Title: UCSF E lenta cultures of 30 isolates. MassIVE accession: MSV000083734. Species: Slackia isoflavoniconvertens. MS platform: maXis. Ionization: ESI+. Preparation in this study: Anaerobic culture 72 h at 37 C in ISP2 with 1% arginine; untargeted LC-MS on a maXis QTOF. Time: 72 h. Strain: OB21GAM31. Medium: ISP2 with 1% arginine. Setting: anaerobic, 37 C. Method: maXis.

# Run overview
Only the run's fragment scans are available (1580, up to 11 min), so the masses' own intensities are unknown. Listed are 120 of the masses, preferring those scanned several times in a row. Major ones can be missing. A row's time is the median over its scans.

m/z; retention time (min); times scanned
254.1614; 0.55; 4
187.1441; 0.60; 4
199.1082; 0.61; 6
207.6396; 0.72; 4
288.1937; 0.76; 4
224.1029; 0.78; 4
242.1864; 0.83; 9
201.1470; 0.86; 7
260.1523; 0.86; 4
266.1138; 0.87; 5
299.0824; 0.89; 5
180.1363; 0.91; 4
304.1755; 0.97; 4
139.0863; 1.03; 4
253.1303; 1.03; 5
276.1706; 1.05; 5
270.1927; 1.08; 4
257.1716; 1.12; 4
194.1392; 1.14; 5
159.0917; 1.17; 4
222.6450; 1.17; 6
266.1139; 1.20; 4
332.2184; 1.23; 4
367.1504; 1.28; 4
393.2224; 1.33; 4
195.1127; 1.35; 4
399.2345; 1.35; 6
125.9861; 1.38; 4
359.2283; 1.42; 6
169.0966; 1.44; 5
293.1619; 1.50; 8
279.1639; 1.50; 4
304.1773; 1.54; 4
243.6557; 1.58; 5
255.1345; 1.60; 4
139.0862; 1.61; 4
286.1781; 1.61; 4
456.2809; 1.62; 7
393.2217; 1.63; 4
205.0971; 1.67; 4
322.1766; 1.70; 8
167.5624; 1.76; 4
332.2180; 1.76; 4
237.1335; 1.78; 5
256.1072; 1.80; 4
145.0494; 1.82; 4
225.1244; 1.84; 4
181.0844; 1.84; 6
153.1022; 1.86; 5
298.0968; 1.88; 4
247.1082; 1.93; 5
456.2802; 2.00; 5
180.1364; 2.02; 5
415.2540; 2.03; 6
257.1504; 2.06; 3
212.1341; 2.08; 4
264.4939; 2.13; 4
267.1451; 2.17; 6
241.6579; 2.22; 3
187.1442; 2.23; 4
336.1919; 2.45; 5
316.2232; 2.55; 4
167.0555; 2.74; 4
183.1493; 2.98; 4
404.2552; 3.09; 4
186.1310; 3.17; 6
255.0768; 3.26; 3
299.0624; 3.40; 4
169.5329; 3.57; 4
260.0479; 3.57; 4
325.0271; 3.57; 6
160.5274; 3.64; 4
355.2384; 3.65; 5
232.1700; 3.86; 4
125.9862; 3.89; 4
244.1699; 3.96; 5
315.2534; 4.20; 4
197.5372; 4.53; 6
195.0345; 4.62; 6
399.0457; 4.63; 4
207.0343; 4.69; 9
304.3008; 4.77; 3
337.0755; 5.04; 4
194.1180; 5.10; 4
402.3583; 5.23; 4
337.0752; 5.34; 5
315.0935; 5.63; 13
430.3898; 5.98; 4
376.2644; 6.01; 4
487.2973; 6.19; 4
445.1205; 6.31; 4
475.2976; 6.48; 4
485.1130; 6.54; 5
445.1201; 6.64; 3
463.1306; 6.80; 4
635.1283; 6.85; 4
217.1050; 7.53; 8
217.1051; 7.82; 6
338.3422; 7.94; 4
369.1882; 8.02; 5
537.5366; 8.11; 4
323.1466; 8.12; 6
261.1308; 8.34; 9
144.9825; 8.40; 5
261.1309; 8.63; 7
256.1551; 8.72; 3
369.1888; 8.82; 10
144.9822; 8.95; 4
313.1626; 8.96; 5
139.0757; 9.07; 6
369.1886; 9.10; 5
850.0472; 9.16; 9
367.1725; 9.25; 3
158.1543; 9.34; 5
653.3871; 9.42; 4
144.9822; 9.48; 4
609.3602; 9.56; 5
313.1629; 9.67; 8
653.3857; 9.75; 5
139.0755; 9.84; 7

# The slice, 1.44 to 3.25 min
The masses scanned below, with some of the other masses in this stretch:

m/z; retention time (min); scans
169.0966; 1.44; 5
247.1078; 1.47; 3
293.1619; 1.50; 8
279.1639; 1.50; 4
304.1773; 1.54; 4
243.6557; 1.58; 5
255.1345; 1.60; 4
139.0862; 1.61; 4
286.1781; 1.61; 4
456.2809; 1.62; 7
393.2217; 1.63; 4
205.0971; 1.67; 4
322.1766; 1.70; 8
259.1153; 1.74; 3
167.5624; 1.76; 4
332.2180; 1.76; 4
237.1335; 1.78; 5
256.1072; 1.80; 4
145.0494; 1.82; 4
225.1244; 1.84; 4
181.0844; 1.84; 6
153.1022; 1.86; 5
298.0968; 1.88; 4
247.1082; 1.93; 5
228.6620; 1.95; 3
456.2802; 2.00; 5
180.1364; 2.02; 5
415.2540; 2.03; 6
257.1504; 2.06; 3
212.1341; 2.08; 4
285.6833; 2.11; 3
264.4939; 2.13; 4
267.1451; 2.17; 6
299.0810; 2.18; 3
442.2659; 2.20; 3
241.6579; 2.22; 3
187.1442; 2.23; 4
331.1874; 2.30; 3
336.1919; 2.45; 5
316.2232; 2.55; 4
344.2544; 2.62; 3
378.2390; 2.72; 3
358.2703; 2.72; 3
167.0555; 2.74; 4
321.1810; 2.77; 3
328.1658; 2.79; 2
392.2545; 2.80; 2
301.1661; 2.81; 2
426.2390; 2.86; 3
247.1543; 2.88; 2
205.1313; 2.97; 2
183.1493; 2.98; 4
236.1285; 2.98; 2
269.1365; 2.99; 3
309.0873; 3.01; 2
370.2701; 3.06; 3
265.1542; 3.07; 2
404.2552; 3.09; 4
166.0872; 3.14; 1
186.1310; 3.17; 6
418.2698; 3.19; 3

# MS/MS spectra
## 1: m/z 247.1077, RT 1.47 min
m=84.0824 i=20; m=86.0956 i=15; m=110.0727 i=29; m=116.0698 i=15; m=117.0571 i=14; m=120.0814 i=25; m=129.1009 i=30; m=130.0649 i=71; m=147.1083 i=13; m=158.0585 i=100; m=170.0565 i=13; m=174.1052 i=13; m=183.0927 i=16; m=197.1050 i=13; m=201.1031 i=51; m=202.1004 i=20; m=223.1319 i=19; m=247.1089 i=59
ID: C13H15N2O3+; most likely C13H14N2O3 as [M+H]+. No structure assigned.

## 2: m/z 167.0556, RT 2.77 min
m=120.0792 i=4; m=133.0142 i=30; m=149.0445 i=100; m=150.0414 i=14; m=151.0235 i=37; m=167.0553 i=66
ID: Tentative composition C6H15OS2+. Another ion of the same compound would help confirm this.

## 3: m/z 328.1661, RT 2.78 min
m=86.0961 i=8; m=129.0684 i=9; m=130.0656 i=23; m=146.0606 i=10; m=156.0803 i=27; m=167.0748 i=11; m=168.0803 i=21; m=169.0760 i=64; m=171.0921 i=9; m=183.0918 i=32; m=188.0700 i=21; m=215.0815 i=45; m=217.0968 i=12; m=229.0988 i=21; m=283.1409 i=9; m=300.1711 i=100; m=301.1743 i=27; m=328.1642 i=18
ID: C18H22N3O3+; most likely C18H21N3O3 as [M+H]+. No structure assigned.
Peaks: 86.0961 = C5H12N+ | 130.0656 = C9H8N+ | 146.0606 = C9H8NO+ | 156.0803 = C11H10N+ | 168.0803 = C12H10N+ | 169.0760 = C11H9N2+ | 171.0921 = C11H11N2+ | 183.0918 = C12H11N2+ | 188.0700 = C11H10NO2+ | 215.0815 = C12H11N2O2+ | 217.0968 = C12H13N2O2+ | 229.0988 = C13H13N2O2+ (loss of C5H9NO) | 300.1711 = C17H22N3O2+ (loss of CO) | 328.1642 = C18H22N3O3+ precursor
Possible structures for C18H21N3O3 [M+H]+ (probability): CC(C)C1NCC2c3[nH]c4ccccc4c3CC(C(=O)O)N2C1=O (in silico): 0.12 | none of these: 0.88

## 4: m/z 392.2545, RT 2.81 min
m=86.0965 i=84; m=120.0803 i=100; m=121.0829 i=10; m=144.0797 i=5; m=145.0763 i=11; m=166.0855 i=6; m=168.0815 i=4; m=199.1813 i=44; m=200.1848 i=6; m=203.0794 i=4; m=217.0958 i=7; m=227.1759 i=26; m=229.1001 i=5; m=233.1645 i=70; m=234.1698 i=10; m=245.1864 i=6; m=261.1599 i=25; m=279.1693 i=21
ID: C21H34N3O4+; most likely C21H33N3O4 as [M+H]+. No structure assigned. Class: Polypeptides.
Peaks: 86.0965 = C5H12N+ | 120.0803 = C8H10N+ | 145.0763 = C9H9N2+ | 166.0855 = C9H12NO2+ | 168.0815 = C12H10N+ | 199.1813 = C11H23N2O+ | 227.1759 = C12H23N2O2+ | 233.1645 = C14H21N2O+ | 245.1864 = C12H25N2O3+ | 261.1599 = C15H21N2O2+ | 279.1693 = C15H23N2O3+
Possible structures for C21H33N3O4 [M+H]+ (probability): Leu-Leu-Phe, CC(C)CC(N)C(=O)NC(CC(C)C)C(=O)NC(Cc1ccccc1)C(=O)O: 0.14 | Ile-Leu-Phe, CCC(C)C(N)C(=O)NC(CC(C)C)C(=O)NC(Cc1ccccc1)C(=O)O: 0.05 | Ile-Ile-Phe, CCC(C)C(N)C(=O)NC(C(=O)NC(Cc1ccccc1)C(=O)O)C(C)CC: 0.04 | Leu-Ile-Phe, CCC(C)C(NC(=O)C(N)CC(C)C)C(=O)NC(Cc1ccccc1)C(=O)O: 0.03 | none of these: 0.74

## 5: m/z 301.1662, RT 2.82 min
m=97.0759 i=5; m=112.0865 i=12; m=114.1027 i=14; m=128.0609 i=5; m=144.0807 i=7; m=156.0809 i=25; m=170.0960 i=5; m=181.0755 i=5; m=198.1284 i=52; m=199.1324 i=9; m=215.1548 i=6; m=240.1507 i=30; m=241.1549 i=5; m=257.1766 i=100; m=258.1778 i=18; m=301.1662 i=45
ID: Tentative composition C16H21N4O2+.
Peaks: 97.0759 = C5H9N2+ | 112.0865 = C5H10N3+ | 114.1027 = C5H12N3+ | 144.0807 = C10H10N+ | 156.0809 = C11H10N+ | 170.0960 = C12H12N+ | 181.0755 = C12H9N2+ | 198.1284 = C14H16N+ | 215.1548 = C14H19N2+ (loss of C2H2N2O2) | 240.1507 = C15H18N3+ (loss of CH3NO2) | 257.1766 = C15H21N4+ (loss of CO2) | 301.1662 = C16H21N4O2+ precursor

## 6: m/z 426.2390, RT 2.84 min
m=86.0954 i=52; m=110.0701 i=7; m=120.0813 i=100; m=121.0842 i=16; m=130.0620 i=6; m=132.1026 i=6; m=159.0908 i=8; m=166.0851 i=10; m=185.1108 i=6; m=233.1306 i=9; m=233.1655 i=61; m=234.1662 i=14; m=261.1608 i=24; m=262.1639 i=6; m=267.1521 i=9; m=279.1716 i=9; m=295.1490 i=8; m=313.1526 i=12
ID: C24H32N3O4+; most likely C24H31N3O4 as [M+H]+. No structure assigned.
Peaks: 120.0813 = C8H10N+ | 130.0620 = C4H8N3O2+ | 132.1026 = C6H14NO2+ | 233.1655 = C14H21N2O+ | 261.1608 = C15H21N2O2+ | 279.1716 = C15H23N2O3+ | 295.1490 = C23H19+
Possible structures for C24H31N3O4 [M+H]+ (probability): Phe-Leu-Phe, CC(C)CC(NC(=O)C(N)Cc1ccccc1)C(=O)NC(Cc1ccccc1)C(=O)O: 0.25 | Leu-Phe-Phe, CC(C)CC(N)C(=O)NC(Cc1ccccc1)C(=O)NC(Cc1ccccc1)C(=O)O: 0.14 | Phe-Phe-Leu, CC(C)CC(NC(=O)C(Cc1ccccc1)NC(=O)C(N)Cc1ccccc1)C(=O)O: 0.04 | Phe-Ile-Phe, CCC(C)C(NC(=O)C(N)Cc1ccccc1)C(=O)NC(Cc1ccccc1)C(=O)O: 0.03 | none of these: 0.54

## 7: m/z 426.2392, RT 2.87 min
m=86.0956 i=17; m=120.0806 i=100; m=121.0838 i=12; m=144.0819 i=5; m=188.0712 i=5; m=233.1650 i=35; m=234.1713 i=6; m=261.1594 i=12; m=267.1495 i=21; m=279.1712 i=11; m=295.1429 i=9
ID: C24H32N3O4+; most likely C24H31N3O4 as [M+H]+. No structure assigned.
Peaks: 86.0956 = C5H12N+ | 120.0806 = C8H10N+ | 144.0819 = C10H10N+ | 188.0712 = C11H10NO2+ | 233.1650 = C14H21N2O+ | 261.1594 = C15H21N2O2+ | 267.1495 = C17H19N2O+ | 279.1712 = C15H23N2O3+ | 295.1429 = C18H19N2O2+
Possible structures for C24H31N3O4 [M+H]+ (probability): Phe-Leu-Phe, CC(C)CC(NC(=O)C(N)Cc1ccccc1)C(=O)NC(Cc1ccccc1)C(=O)O: 0.25 | Leu-Phe-Phe, CC(C)CC(N)C(=O)NC(Cc1ccccc1)C(=O)NC(Cc1ccccc1)C(=O)O: 0.14 | Phe-Phe-Leu, CC(C)CC(NC(=O)C(Cc1ccccc1)NC(=O)C(N)Cc1ccccc1)C(=O)O: 0.04 | Phe-Ile-Phe, CCC(C)C(NC(=O)C(N)Cc1ccccc1)C(=O)NC(Cc1ccccc1)C(=O)O: 0.03 | none of these: 0.54

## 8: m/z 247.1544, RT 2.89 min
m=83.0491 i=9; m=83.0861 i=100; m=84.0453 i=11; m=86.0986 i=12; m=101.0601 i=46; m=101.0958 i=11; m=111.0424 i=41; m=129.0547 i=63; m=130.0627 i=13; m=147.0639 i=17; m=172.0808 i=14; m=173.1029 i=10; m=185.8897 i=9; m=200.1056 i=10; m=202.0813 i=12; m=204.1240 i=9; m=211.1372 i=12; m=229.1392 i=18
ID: C12H23O5+; most likely C12H22O5 as [M+H]+. No structure assigned.
Peaks: 83.0491 = C5H7O+ | 83.0861 = C6H11+ | 101.0601 = C5H9O2+ | 101.0958 = C6H13O+ | 129.0547 = C6H9O3+
Possible structures for C12H22O5 [M+H]+ (probability): 6-(4-hydroxyhexoxy)-6-oxohexanoic acid, CCC(O)CCCOC(=O)CCCCC(=O)O: 0.08 | 6-(3-hydroxyhexoxy)-6-oxohexanoic acid, CCCC(O)CCOC(=O)CCCCC(=O)O: 0.07 | 6-(5-hydroxyhexoxy)-6-oxohexanoic acid, CC(O)CCCCOC(=O)CCCCC(=O)O: 0.04 | 6-(6-hydroxyhexoxy)-6-oxohexanoic acid, O=C(O)CCCCC(=O)OCCCCCCO (in silico): 0.04 | 6-(2-hydroxyhexoxy)-6-oxohexanoic acid, CCCCC(O)COC(=O)CCCCC(=O)O: 0.04 | none of these: 0.73

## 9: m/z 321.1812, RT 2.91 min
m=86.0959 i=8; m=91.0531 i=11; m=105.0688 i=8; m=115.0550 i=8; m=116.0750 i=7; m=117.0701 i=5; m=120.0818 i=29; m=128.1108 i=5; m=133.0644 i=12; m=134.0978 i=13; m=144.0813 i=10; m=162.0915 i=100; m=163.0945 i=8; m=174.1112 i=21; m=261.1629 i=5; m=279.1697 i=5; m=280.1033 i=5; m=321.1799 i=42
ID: C17H25N2O4+; most likely C17H24N2O4 as [M+H]+. No structure assigned.
Peaks: 86.0959 = C5H12N+ | 115.0550 = C9H7+ | 117.0701 = C9H9+ | 120.0818 = C8H10N+ | 133.0644 = C9H9O+ | 144.0813 = C10H10N+ | 162.0915 = C10H12NO+ | 279.1697 = C15H23N2O3+ (loss of C2H2O) | 321.1799 = C17H25N2O4+ precursor

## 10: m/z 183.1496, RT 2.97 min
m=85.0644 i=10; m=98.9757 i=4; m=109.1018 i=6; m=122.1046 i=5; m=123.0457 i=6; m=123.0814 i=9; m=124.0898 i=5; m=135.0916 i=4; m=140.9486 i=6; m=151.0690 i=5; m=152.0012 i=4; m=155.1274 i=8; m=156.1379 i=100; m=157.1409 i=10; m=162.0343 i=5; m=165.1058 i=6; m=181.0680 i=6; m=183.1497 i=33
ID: C10H19N2O+; most likely C10H18N2O as [M+H]+. No structure assigned.
Peaks: 85.0644 = C5H9O+ (loss of C5H10N2) | 109.1018 = C8H13+ (loss of C2H6N2O) | 123.0814 = C8H11O+ (loss of C2H8N2) | 135.0916 = C8H11N2+ | 156.1379 = C9H18NO+ (loss of HCN) | 183.1497 = C10H19N2O+ precursor

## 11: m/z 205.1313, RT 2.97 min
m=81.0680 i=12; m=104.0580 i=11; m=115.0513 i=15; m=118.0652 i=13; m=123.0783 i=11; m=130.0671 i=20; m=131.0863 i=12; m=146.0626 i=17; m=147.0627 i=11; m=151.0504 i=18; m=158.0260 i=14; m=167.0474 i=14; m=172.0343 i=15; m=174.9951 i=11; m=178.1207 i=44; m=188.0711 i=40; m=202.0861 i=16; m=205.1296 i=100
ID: Elutes with scan 10, and the two masses fit one molecule, C10H18N2O, as [M+H]+ there and [M+Na]+ here. From this scan alone: Losses from the precursor: HCN to 178.1207. No formula scored well. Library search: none.

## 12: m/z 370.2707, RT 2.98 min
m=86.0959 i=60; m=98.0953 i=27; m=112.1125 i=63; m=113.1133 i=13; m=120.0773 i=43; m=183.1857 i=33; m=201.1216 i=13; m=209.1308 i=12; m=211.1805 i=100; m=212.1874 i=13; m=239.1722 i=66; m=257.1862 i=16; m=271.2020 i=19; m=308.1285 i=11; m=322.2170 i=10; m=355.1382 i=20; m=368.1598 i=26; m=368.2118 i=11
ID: Tentative composition C19H36N3O4+.
Peaks: 86.0959 = C5H12N+ | 112.1125 = C7H14N+ | 120.0773 = C3H10N3O2+ | 183.1857 = C11H23N2+ | 211.1805 = C12H23N2O+ | 257.1862 = C13H25N2O3+ | 271.2020 = C14H27N2O3+ (loss of C5H9NO)

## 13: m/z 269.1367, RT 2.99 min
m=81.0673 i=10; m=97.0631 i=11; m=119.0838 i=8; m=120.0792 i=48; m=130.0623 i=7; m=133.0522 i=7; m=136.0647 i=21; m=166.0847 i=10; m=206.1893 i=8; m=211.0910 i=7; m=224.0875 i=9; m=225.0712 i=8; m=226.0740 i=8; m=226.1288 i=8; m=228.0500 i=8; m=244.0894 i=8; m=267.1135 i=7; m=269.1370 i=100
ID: No formula scored well. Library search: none.

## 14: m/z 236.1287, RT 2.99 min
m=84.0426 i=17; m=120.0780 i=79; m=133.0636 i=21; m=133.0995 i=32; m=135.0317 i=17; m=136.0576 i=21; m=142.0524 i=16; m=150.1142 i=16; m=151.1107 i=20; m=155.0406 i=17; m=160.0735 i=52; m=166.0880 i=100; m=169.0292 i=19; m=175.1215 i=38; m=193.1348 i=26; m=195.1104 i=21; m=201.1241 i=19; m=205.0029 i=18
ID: Tentative composition C13H18NO3+. Much of the strong signal is not assigned to this ion.

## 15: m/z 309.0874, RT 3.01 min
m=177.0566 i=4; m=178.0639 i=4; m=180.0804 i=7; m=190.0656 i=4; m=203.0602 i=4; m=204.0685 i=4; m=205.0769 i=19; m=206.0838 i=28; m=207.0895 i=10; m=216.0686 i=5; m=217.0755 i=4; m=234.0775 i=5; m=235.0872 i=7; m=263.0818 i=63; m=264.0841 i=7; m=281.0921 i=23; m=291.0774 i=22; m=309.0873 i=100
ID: Tentatively Flazin, O=C(O)c1cc2c([nH]c3ccccc32)c(-c2ccc(CO)o2)n1 (C17H12N2O4, [M+H]+).
Peaks: 180.0804 = C13H10N+ | 190.0656 = C14H8N+ | 205.0769 = C14H9N2+ | 206.0838 = C14H10N2+• | 217.0755 = C15H9N2+ (loss of C2H4O4) | 235.0872 = C15H11N2O+ (loss of C2H2O3) | 263.0818 = C16H11N2O2+ (loss of CH2O2) | 281.0921 = C16H13N2O3+ (loss of CO) | 291.0774 = C17H11N2O3+ (loss of H2O) | 309.0873 = C17H13N2O4+ precursor
Possible structures for C17H12N2O4 [M+H]+ (probability): Flazin, O=C(O)c1cc2c([nH]c3ccccc32)c(-c2ccc(CO)o2)n1: 0.52 | O=C1c2ncccc2-c2[nH]c(=O)c3cc(CO)c(CO)cc3c21: 0.03 | none of these: 0.45

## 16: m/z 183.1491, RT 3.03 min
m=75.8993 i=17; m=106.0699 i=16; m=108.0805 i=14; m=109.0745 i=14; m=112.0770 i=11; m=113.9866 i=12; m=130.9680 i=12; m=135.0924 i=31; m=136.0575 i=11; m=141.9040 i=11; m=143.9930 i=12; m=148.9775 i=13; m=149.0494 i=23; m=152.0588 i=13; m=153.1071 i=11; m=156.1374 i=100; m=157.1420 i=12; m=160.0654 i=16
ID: Tentative composition C10H19N2O+. This scan alone may not settle the call.

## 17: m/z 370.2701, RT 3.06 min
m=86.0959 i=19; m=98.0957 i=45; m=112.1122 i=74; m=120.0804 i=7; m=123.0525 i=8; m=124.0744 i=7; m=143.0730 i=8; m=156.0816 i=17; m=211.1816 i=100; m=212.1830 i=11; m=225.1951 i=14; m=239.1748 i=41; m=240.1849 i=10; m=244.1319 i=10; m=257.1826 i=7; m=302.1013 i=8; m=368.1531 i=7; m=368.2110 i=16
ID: C19H36N3O4+; most likely C19H35N3O4 as [M+H]+. No structure assigned.
Peaks: 86.0959 = C5H12N+ | 98.0957 = C6H12N+ | 112.1122 = C7H14N+ | 120.0804 = C8H10N+ | 156.0816 = C11H10N+ | 211.1816 = C12H23N2O+ | 239.1748 = C13H23N2O2+

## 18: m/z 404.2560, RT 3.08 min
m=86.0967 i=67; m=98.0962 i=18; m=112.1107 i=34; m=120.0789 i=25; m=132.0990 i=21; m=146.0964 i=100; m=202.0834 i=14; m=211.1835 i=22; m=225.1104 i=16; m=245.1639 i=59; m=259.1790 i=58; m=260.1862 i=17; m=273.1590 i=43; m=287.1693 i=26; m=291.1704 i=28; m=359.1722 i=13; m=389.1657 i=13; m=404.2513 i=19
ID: Tentative composition C22H34N3O4+.
Peaks: 86.0967 = C5H12N+ | 98.0962 = C6H12N+ | 146.0964 = C10H12N+ | 202.0834 = C7H12N3O4+ | 225.1104 = C10H15N3O3+• | 245.1639 = C15H21N2O+ | 260.1862 = C13H26NO4+ | 273.1590 = C16H21N2O2+ | 291.1704 = C16H23N2O3+ | 404.2513 = C22H34N3O4+ precursor

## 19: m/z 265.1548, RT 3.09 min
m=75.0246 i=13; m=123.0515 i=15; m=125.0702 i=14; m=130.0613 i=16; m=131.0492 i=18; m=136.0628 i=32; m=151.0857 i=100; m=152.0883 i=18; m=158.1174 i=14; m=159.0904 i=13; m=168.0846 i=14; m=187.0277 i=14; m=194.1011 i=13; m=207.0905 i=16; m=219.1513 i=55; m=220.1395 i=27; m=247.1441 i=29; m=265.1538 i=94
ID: C14H21N2O3+; most likely C14H20N2O3 as [M+H]+. No structure assigned.

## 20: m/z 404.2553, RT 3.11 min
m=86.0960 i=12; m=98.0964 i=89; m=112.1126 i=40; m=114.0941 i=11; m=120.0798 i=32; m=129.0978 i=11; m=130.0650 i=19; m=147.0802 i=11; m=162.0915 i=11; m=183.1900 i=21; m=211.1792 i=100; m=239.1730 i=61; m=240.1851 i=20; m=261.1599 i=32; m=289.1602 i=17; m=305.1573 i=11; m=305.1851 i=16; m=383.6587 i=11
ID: Tentative composition C22H34N3O4+.
Peaks: 86.0960 = C5H12N+ | 98.0964 = C6H12N+ | 112.1126 = C7H14N+ | 130.0650 = C9H8N+ | 147.0802 = C10H11O+ | 162.0915 = C10H12NO+ | 261.1599 = C15H21N2O2+ | 289.1602 = C21H21O+ | 305.1851 = C17H25N2O3+ (loss of C5H9NO)
Possible structures for C22H33N3O4 [M+H]+ (probability): CC(C)C(N)C(=O)NCC1CCC(C(=O)NC(Cc2ccccc2)C(=O)O)CC1: 0.44 | O=C(CCCCCNC(=O)NC1CCCCC1)NC(Cc1ccccc1)C(=O)O: 0.04 | none of these: 0.52

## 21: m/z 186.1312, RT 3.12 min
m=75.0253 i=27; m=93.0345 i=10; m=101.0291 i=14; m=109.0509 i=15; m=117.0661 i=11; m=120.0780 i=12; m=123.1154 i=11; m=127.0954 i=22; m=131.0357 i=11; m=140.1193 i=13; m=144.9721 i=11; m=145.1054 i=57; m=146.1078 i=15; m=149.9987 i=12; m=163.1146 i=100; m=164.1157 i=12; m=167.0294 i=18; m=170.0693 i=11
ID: No formula scored well. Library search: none.

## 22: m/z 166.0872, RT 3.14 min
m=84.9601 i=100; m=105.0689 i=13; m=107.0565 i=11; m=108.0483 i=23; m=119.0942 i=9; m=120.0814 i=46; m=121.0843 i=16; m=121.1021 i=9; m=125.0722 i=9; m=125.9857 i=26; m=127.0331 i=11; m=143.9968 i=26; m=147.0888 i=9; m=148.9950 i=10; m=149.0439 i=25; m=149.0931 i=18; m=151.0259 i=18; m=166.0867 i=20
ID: C9H12NO2+; most likely C9H11NO2 as [M+H]+. No structure assigned. Much of the strong signal is not assigned to this ion.

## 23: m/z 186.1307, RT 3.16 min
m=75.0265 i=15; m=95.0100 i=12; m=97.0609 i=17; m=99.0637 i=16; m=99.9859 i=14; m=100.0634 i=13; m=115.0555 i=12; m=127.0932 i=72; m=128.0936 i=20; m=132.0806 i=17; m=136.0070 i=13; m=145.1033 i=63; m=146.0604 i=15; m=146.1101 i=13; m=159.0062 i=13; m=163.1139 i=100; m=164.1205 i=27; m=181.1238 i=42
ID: Small ions: 115.0555 C9H7+. No formula scored well. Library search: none.

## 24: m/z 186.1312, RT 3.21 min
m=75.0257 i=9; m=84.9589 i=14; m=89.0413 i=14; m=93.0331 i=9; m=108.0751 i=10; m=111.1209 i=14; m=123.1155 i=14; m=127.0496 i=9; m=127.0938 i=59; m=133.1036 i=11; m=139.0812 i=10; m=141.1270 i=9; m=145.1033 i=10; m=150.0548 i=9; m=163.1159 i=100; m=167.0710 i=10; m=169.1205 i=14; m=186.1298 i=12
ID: No formula scored well. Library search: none.

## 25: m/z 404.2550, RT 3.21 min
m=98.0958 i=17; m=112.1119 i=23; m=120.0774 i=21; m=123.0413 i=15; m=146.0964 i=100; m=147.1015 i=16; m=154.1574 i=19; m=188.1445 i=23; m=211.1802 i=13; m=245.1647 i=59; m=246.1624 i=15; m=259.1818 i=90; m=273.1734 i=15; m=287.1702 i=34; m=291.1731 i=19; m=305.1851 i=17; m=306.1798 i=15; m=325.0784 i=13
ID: Tentatively CC(C)C(N)C(=O)NCC1CCC(C(=O)NC(Cc2ccccc2)C(=O)O)CC1 (C22H33N3O4, [M+H]+). This scan alone may not settle the call.
Peaks: 98.0958 = C6H12N+ | 112.1119 = C7H14N+ | 120.0774 = C3H10N3O2+ | 123.0413 = C2H7N2O4+ | 146.0964 = C10H12N+ | 188.1445 = C13H18N+ | 211.1802 = C12H23N2O+ | 245.1647 = C15H21N2O+ | 246.1624 = C16H22O2+• | 259.1818 = C16H23N2O+ | 273.1734 = C17H23NO2+• | 305.1851 = C17H25N2O3+ (loss of C5H9NO) | 306.1798 = C16H24N3O3+ (loss of C6H10O)
Possible structures for C22H33N3O4 [M+H]+ (probability): CC(C)C(N)C(=O)NCC1CCC(C(=O)NC(Cc2ccccc2)C(=O)O)CC1: 0.60 | none of these: 0.40

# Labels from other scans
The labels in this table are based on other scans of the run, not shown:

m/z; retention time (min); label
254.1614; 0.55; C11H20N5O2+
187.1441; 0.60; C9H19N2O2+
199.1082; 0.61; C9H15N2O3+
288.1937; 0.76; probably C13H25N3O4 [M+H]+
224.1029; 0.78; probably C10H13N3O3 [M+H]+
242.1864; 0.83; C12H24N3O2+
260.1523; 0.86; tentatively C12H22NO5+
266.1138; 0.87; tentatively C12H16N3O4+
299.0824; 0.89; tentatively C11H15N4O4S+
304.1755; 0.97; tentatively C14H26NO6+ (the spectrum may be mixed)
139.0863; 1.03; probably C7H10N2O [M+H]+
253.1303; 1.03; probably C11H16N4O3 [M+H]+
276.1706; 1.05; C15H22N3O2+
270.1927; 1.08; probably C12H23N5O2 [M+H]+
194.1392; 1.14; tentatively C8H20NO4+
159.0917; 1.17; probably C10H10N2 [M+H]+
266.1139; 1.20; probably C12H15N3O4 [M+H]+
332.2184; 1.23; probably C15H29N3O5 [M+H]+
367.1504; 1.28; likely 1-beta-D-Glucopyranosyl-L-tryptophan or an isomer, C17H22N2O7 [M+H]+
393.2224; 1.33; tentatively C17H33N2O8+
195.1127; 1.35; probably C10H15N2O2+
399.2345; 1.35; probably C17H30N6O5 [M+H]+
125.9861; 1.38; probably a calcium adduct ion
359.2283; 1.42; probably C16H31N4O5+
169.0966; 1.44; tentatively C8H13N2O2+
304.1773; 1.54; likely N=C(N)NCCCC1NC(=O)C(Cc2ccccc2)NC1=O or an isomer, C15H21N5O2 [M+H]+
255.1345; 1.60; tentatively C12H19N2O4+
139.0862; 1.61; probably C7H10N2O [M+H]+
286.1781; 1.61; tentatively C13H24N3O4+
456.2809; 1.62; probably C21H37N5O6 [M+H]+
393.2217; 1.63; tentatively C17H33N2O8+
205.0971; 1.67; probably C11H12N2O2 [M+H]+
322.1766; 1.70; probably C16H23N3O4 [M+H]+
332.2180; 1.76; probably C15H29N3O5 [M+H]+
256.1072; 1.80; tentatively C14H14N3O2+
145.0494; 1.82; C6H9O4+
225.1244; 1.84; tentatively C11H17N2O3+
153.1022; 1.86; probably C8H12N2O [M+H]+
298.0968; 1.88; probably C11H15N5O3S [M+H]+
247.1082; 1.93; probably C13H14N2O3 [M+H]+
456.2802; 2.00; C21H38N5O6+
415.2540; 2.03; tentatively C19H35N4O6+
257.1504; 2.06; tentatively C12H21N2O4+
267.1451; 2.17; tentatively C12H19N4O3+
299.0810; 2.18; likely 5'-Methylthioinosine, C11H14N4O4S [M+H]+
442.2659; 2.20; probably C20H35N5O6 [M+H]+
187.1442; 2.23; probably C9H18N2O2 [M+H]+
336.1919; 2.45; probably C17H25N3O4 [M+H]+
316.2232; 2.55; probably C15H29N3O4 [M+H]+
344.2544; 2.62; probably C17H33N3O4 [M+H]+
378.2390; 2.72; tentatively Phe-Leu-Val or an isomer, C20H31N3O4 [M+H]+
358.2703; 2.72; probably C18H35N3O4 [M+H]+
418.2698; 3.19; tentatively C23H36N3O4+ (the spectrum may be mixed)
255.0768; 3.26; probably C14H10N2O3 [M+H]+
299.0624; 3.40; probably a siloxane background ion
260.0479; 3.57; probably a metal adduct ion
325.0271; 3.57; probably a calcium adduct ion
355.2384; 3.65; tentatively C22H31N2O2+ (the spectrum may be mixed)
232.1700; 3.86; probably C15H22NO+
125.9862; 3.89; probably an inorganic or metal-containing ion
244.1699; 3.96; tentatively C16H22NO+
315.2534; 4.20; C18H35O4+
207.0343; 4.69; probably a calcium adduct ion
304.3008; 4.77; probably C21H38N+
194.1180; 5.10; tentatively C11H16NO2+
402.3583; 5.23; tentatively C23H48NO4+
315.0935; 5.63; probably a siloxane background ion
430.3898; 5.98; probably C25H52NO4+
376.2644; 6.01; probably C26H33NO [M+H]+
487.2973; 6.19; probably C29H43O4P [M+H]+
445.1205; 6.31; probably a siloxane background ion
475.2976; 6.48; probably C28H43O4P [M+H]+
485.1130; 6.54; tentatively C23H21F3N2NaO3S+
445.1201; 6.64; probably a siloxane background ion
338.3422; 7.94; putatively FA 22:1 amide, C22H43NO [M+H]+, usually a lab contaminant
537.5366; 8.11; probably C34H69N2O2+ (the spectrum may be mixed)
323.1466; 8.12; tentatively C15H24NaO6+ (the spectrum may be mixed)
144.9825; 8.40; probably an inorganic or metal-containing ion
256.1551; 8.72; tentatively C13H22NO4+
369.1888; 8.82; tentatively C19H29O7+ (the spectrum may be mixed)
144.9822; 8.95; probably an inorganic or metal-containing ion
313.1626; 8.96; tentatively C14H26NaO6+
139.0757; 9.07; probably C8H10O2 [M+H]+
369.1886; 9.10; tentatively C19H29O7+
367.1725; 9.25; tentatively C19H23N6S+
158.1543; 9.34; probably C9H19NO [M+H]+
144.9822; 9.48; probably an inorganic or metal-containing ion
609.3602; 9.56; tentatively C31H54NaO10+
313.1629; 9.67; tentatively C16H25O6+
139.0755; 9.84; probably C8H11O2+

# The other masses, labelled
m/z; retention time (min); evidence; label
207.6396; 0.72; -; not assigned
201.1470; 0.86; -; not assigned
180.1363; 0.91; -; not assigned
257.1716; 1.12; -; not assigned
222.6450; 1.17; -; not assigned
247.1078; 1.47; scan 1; probably C13H14N2O3 [M+H]+
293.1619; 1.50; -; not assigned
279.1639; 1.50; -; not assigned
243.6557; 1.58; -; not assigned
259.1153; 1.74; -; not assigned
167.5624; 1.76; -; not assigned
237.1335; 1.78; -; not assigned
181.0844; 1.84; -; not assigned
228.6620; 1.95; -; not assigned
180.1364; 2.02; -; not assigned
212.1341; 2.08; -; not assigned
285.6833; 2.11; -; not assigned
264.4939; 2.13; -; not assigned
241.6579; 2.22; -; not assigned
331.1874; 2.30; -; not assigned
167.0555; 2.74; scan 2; tentatively C6H15OS2+
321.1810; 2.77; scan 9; probably C17H24N2O4 [M+H]+
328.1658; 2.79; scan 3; probably C18H21N3O3 [M+H]+
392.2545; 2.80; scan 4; probably C21H33N3O4 [M+H]+
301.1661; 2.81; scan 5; tentatively C16H21N4O2+
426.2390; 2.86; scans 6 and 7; probably C24H31N3O4 [M+H]+
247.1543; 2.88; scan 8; probably C12H22O5 [M+H]+
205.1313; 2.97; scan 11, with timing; probably [M+Na]+ of the molecule that gives 183.1493 (C10H18N2O)
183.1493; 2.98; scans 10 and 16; probably C10H18N2O [M+H]+
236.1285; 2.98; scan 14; tentatively C13H18NO3+ (the spectrum may be mixed)
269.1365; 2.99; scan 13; not assigned
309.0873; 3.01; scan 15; tentatively Flazin, C17H12N2O4 [M+H]+
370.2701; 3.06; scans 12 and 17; probably C19H35N3O4 [M+H]+
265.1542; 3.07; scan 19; probably C14H20N2O3 [M+H]+
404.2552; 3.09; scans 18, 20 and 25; tentatively CC(C)C(N)C(=O)NCC1CCC(C(=O)NC(Cc2ccccc2)C(=O)O)CC1, C22H33N3O4 [M+H]+
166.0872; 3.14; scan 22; probably C9H11NO2 [M+H]+ (the spectrum may be mixed)
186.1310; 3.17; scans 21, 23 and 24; not assigned
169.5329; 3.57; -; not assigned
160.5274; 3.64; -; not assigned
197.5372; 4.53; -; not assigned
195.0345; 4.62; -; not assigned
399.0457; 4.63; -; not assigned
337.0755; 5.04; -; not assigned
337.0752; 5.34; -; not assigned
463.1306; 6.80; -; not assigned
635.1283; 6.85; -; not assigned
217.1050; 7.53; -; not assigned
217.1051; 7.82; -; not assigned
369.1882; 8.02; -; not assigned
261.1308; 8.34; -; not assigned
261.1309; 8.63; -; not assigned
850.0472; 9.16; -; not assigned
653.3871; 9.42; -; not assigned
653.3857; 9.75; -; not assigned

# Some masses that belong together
- At 2.98 min, 2 masses probably come from one molecule, C10H18N2O: 183.1493 [M+H]+ and 205.1313 [M+Na]+.